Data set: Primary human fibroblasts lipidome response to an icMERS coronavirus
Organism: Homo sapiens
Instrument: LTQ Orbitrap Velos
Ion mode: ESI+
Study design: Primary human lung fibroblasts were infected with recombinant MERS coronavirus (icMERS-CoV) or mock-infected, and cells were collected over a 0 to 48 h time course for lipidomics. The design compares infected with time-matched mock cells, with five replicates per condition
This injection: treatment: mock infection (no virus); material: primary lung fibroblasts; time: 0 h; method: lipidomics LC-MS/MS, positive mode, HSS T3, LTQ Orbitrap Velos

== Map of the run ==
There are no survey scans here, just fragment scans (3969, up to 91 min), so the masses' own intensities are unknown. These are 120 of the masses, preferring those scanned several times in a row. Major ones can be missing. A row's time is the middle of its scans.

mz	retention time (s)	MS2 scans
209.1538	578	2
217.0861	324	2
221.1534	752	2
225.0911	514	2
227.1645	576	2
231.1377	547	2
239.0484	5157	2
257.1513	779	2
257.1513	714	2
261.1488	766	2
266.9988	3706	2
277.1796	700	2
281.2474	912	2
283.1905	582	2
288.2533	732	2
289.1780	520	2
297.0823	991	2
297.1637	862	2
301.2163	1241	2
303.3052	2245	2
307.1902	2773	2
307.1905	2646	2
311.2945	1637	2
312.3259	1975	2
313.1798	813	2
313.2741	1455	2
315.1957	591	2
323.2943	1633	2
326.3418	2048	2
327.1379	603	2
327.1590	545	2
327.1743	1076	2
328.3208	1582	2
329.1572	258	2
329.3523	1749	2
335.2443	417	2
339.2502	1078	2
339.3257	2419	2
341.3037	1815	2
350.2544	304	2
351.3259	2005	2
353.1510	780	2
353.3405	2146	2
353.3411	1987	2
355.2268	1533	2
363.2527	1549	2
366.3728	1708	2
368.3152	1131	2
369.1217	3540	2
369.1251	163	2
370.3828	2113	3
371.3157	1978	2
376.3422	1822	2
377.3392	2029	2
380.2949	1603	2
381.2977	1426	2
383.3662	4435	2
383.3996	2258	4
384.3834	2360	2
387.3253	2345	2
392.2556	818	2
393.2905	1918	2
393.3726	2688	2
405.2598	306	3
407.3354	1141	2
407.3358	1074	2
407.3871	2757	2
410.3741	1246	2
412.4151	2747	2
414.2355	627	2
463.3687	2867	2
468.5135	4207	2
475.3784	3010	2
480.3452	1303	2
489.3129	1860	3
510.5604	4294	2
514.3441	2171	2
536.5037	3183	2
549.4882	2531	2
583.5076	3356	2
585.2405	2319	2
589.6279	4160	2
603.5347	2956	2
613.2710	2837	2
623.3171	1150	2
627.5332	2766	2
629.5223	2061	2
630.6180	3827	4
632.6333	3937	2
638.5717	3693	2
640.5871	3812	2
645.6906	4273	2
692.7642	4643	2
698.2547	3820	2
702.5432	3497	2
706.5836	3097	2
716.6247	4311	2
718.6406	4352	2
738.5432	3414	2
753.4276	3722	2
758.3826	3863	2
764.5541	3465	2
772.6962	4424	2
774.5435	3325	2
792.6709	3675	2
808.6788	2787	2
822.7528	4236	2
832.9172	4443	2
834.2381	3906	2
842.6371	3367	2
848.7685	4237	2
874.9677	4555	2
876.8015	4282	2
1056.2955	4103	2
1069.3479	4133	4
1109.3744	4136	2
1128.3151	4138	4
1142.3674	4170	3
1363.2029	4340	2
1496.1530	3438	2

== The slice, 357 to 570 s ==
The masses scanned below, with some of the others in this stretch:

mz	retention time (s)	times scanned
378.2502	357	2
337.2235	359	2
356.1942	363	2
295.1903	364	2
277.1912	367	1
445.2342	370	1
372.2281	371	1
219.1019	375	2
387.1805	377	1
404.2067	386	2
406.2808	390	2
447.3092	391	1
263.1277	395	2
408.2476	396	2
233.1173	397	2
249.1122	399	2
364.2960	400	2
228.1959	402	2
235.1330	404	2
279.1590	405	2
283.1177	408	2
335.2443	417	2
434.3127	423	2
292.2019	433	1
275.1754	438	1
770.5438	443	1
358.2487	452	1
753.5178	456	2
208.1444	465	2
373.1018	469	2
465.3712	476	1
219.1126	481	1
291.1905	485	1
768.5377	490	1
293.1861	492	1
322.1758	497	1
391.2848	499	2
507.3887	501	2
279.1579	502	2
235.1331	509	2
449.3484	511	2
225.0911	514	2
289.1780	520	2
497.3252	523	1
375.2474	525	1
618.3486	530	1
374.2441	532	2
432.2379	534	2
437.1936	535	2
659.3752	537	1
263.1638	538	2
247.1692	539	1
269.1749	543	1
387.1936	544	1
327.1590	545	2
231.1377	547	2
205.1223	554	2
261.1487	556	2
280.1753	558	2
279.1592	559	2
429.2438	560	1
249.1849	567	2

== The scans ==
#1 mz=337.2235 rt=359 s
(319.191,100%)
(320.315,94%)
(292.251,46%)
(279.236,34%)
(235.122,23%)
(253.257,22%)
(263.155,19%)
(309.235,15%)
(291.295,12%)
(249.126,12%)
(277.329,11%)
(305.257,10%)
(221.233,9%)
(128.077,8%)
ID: Tentative composition C17H29N4O3+. This scan alone may not settle the call. Much of the strong signal is not assigned to this ion.

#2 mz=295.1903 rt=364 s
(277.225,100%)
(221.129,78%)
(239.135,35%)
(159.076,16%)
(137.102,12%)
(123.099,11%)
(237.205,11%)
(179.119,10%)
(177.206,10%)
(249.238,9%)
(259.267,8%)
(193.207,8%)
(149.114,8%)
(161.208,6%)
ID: Ion formula C17H27O4+; adduct and structure open. This scan alone may not settle the call. Much of the strong signal is not assigned to this ion.

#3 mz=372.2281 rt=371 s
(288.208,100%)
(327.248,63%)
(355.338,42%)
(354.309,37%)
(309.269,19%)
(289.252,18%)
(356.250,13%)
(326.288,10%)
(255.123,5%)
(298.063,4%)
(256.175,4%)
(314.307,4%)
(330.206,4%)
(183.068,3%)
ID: Tentative composition C21H30N3O3+. Much of the strong signal is not assigned to this ion.

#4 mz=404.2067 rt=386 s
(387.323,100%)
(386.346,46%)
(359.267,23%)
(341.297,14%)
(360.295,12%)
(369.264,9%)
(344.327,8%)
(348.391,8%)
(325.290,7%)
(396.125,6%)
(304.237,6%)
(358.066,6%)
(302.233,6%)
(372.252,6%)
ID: Tentative composition C22H30NO6+. This scan alone may not settle the call. Much of the strong signal is not assigned to this ion.

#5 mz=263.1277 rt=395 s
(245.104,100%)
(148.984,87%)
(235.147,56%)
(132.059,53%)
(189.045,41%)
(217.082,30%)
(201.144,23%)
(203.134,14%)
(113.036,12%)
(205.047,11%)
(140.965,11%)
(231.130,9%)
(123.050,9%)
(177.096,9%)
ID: Ion formula C15H19O4+; adduct and structure open. This scan alone may not settle the call. Much of the strong signal is not assigned to this ion.

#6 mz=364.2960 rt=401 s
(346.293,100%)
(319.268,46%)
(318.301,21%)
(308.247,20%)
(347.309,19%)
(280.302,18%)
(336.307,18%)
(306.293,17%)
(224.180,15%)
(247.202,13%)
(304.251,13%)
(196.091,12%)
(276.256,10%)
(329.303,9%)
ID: Tentative composition C21H38N3O2+. This scan alone may not settle the call. Much of the strong signal is not assigned to this ion.

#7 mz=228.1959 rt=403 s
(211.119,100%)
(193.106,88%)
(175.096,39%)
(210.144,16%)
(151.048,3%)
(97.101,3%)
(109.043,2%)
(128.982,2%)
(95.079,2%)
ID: Tentative composition C13H26NO2+. This scan alone may not settle the call. Much of the strong signal is not assigned to this ion.

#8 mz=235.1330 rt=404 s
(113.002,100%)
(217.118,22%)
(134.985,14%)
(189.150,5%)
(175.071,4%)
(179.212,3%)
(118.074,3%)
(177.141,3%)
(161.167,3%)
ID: Ion formula C14H19O3+; adduct and structure open. This scan alone may not settle the call. Much of the strong signal is not assigned to this ion.

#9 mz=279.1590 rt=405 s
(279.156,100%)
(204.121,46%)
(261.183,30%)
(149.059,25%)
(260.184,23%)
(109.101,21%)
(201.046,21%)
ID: Tentative composition C16H23O4+.

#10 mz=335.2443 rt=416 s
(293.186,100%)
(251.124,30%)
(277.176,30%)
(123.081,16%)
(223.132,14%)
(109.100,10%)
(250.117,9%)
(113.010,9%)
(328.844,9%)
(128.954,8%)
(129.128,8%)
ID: Low-mass fragments fit 129.128 C8H17O+, 123.081 C8H11O+, 109.100 C8H13+. Formula: undetermined. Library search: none.

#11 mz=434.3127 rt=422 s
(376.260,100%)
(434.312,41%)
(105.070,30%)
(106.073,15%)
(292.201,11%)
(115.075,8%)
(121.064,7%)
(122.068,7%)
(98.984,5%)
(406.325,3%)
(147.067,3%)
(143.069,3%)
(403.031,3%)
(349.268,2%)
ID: Low-mass fragments fit 121.064 C8H9O+, 115.075 C6H11O2+, 105.070 C8H9+. Formula: undetermined. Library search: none.

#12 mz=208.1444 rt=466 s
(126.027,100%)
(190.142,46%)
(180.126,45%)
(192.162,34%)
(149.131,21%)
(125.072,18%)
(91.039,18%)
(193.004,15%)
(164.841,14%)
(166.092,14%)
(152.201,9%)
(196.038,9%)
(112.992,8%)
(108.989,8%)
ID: Ion formula C11H18N3O+; adduct and structure open. This scan alone may not settle the call. Much of the strong signal is not assigned to this ion.

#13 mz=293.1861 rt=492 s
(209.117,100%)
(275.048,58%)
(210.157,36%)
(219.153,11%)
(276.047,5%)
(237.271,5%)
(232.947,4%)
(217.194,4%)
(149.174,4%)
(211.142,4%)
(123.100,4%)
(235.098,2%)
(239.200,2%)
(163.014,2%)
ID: Tentative composition C16H25N2O3+.

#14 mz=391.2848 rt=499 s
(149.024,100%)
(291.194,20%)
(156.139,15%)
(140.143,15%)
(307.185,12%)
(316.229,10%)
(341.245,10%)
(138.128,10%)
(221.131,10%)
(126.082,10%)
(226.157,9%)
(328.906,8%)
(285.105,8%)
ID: Low-mass fragments fit 156.139 C9H18NO+, 140.143 C9H18N+, 138.128 C9H16N+. Formula: undetermined. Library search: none.

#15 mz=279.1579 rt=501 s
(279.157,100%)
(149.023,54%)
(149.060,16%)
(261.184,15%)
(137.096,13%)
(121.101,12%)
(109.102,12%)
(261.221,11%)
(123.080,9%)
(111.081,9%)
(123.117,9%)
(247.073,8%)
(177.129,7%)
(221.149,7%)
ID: Likely formula C16H22O4 ([M+H]+, ion C16H23O4+). This scan alone may not settle the call. Estimated probability 0.74.
Peak formulas, by exact mass: 279.157: C16H23O4+ precursor; 149.060: C9H9O2+; 149.023: C8H5O3+; 137.096: C9H13O+; 123.117: C9H15+; 123.080: C8H11O+; 121.101: C9H13+; 111.081: C7H11O+; 109.102: C8H13+
Chance of each structure for C16H22O4 [M+H]+: Dibutyl phthalate, CCCCOC(=O)c1ccccc1C(=O)OCCCC 0.13; Octyl hydrogen phthalate, CCCCCCCCOC(=O)c1ccccc1C(=O)O 0.03; Diisobutyl phthalate, CC(C)COC(=O)c1ccccc1C(=O)OCC(C)C 0.03; other 0.81

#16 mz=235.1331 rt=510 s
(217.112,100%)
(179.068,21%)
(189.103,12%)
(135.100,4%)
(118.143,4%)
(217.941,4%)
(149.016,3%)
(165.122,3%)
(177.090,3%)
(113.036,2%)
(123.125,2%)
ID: Ion formula C14H19O3+; adduct and structure open. This scan alone may not settle the call. Much of the strong signal is not assigned to this ion.

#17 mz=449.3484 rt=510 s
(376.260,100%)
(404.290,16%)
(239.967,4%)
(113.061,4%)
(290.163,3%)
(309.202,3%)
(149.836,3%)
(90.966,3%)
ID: Neutral losses: C2H7N to 404.290. Ranked ion formulas (unconfirmed): C25H45N4O3+ 0.31. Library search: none.

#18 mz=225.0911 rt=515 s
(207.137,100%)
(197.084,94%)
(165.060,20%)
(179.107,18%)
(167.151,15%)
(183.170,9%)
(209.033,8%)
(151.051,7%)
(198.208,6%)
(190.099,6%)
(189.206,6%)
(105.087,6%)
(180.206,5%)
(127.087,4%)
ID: Ion formula C15H13O2+; adduct and structure open. This scan alone may not settle the call. Much of the strong signal is not assigned to this ion.

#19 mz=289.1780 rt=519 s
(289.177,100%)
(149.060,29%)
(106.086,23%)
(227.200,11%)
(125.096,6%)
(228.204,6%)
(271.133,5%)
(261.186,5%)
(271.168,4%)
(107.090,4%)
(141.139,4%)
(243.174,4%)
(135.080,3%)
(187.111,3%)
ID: Neutral losses: H2O to 271.168. Low-mass fragments fit 141.139 C8H17N2+, 135.080 C9H11O+, 125.096 C8H13O+. Formula: undetermined. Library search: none.

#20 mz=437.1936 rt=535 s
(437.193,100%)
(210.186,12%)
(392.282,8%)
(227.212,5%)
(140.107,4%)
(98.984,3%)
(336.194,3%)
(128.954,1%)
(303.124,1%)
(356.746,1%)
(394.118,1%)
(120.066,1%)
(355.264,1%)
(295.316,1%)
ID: Low-mass fragments fit 140.107 C8H14NO+, 120.066 C4H10NO3+. Formula: undetermined. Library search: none.

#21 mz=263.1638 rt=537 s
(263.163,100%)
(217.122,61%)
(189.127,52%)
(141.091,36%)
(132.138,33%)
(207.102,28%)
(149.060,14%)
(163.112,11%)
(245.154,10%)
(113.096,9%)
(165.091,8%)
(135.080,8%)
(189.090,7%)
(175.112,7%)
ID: Likely formula C16H22O3 ([M+H]+, ion C16H23O3+). Estimated probability 0.88.
Peak formulas, by exact mass: 263.163: C16H23O3+ precursor; 245.154: C16H21O2+; 217.122: C14H17O2+; 207.102: C12H15O3+; 189.127: C13H17O+; 189.090: C12H13O2+; 175.112: C12H15O+; 165.091: C10H13O2+; 163.112: C11H15O+; 149.060: C9H9O2+; 141.091: C8H13O2+; 135.080: C9H11O+; 113.096: C7H13O+

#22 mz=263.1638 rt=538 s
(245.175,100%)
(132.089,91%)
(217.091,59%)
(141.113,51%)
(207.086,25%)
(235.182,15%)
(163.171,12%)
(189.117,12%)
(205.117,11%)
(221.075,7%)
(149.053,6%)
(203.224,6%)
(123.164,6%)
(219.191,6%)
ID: Ion formula C16H23O3+; adduct and structure open. This scan alone may not settle the call. Much of the strong signal is not assigned to this ion.

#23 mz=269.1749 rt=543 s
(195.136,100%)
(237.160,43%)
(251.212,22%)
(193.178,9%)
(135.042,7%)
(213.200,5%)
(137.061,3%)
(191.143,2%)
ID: Ion formula C15H25O4+; adduct and structure open. This scan alone may not settle the call. Much of the strong signal is not assigned to this ion.

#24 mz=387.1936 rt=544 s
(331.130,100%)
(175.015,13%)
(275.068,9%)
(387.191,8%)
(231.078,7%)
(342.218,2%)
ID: Neutral losses: C4H8 to 331.130. Ranked ion formulas (unconfirmed): C19H32O6P+ 0.30. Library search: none.

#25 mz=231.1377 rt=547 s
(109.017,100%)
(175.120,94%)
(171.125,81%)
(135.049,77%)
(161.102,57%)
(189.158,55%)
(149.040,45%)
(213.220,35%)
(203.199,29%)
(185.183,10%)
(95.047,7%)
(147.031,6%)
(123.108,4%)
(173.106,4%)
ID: Ion formula C15H19O2+; adduct and structure open. This scan alone may not settle the call. Much of the strong signal is not assigned to this ion.

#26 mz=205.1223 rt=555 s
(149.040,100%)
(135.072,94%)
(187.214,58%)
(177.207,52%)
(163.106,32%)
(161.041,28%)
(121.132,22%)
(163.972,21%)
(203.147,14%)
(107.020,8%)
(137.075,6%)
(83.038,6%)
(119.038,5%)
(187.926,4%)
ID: Ion formula C13H17O2+; adduct and structure open. This scan alone may not settle the call. Much of the strong signal is not assigned to this ion.

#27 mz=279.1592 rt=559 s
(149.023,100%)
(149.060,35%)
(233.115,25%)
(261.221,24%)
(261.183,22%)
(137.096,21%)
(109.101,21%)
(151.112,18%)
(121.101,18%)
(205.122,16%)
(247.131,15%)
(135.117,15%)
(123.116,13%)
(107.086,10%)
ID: Likely formula C16H22O4 ([M+H]+, ion C16H23O4+). Estimated probability 1.00. Likely class: Benzene and substituted derivatives.
Peak formulas, by exact mass: 205.122: C13H17O2+; 151.112: C10H15O+; 149.060: C9H9O2+; 149.023: C8H5O3+; 137.096: C9H13O+; 135.117: C10H15+; 123.116: C9H15+; 121.101: C9H13+; 109.101: C8H13+; 107.086: C8H11+
Chance of each structure for C16H22O4 [M+H]+: Dibutyl phthalate, CCCCOC(=O)c1ccccc1C(=O)OCCCC 0.16; Diisobutyl phthalate, CC(C)COC(=O)c1ccccc1C(=O)OCC(C)C 0.05; other 0.79

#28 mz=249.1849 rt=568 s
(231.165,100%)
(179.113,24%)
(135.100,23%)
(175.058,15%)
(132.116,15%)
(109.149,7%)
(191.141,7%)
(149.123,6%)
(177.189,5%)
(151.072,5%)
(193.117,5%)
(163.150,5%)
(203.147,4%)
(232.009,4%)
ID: Ion formula C16H25O2+; adduct and structure open. This scan alone may not settle the call. Much of the strong signal is not assigned to this ion.

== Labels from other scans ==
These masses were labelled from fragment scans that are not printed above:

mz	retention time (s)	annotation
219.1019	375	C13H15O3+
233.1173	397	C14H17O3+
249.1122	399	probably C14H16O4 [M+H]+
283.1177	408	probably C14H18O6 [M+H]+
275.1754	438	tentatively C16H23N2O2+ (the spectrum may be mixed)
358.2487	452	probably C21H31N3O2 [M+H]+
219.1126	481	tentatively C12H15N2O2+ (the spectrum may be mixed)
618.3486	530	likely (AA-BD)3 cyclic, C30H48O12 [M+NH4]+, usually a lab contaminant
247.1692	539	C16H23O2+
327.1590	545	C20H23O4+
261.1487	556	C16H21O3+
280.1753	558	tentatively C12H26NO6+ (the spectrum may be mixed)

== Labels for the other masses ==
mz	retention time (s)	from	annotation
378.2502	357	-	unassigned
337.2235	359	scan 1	tentatively C17H29N4O3+ (the spectrum may be mixed)
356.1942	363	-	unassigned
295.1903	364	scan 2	probably C17H27O4+ (the spectrum may be mixed)
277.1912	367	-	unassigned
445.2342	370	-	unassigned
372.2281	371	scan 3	tentatively C21H30N3O3+ (the spectrum may be mixed)
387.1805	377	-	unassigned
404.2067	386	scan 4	tentatively C22H30NO6+ (the spectrum may be mixed)
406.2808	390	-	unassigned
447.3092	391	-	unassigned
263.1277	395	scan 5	probably C15H19O4+ (the spectrum may be mixed)
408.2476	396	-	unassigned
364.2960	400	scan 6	tentatively C21H38N3O2+ (the spectrum may be mixed)
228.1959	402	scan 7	tentatively C13H26NO2+ (the spectrum may be mixed)
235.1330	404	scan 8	probably C14H19O3+ (the spectrum may be mixed)
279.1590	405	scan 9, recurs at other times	tentatively C16H23O4+ (perhaps background, or a peak's tail)
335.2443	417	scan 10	unassigned
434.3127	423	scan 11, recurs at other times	unassigned (perhaps background, or a peak's tail)
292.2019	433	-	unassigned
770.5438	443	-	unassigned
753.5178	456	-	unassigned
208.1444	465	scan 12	probably C11H18N3O+ (the spectrum may be mixed)
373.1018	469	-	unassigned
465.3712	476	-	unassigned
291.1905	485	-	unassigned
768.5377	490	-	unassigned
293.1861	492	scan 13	tentatively C16H25N2O3+
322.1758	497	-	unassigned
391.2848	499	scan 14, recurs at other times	unassigned (perhaps background, or a peak's tail)
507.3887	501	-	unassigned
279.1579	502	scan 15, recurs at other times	probably C16H22O4 [M+H]+ (perhaps background, or a peak's tail)
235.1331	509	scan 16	probably C14H19O3+ (the spectrum may be mixed)
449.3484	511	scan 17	unassigned
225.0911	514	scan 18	probably C15H13O2+ (the spectrum may be mixed)
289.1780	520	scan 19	unassigned
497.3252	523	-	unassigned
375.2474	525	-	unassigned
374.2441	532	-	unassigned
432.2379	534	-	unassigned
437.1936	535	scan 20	unassigned
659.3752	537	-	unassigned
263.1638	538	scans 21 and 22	probably C16H22O3 [M+H]+
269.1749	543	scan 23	probably C15H25O4+ (the spectrum may be mixed)
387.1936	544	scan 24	unassigned
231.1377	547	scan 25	probably C15H19O2+ (the spectrum may be mixed)
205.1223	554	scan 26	probably C13H17O2+ (the spectrum may be mixed)
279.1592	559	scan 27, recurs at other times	probably C16H22O4 [M+H]+ (perhaps background, or a peak's tail)
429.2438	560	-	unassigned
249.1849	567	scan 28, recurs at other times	probably C16H25O2+ (the spectrum may be mixed) (perhaps background, or a peak's tail)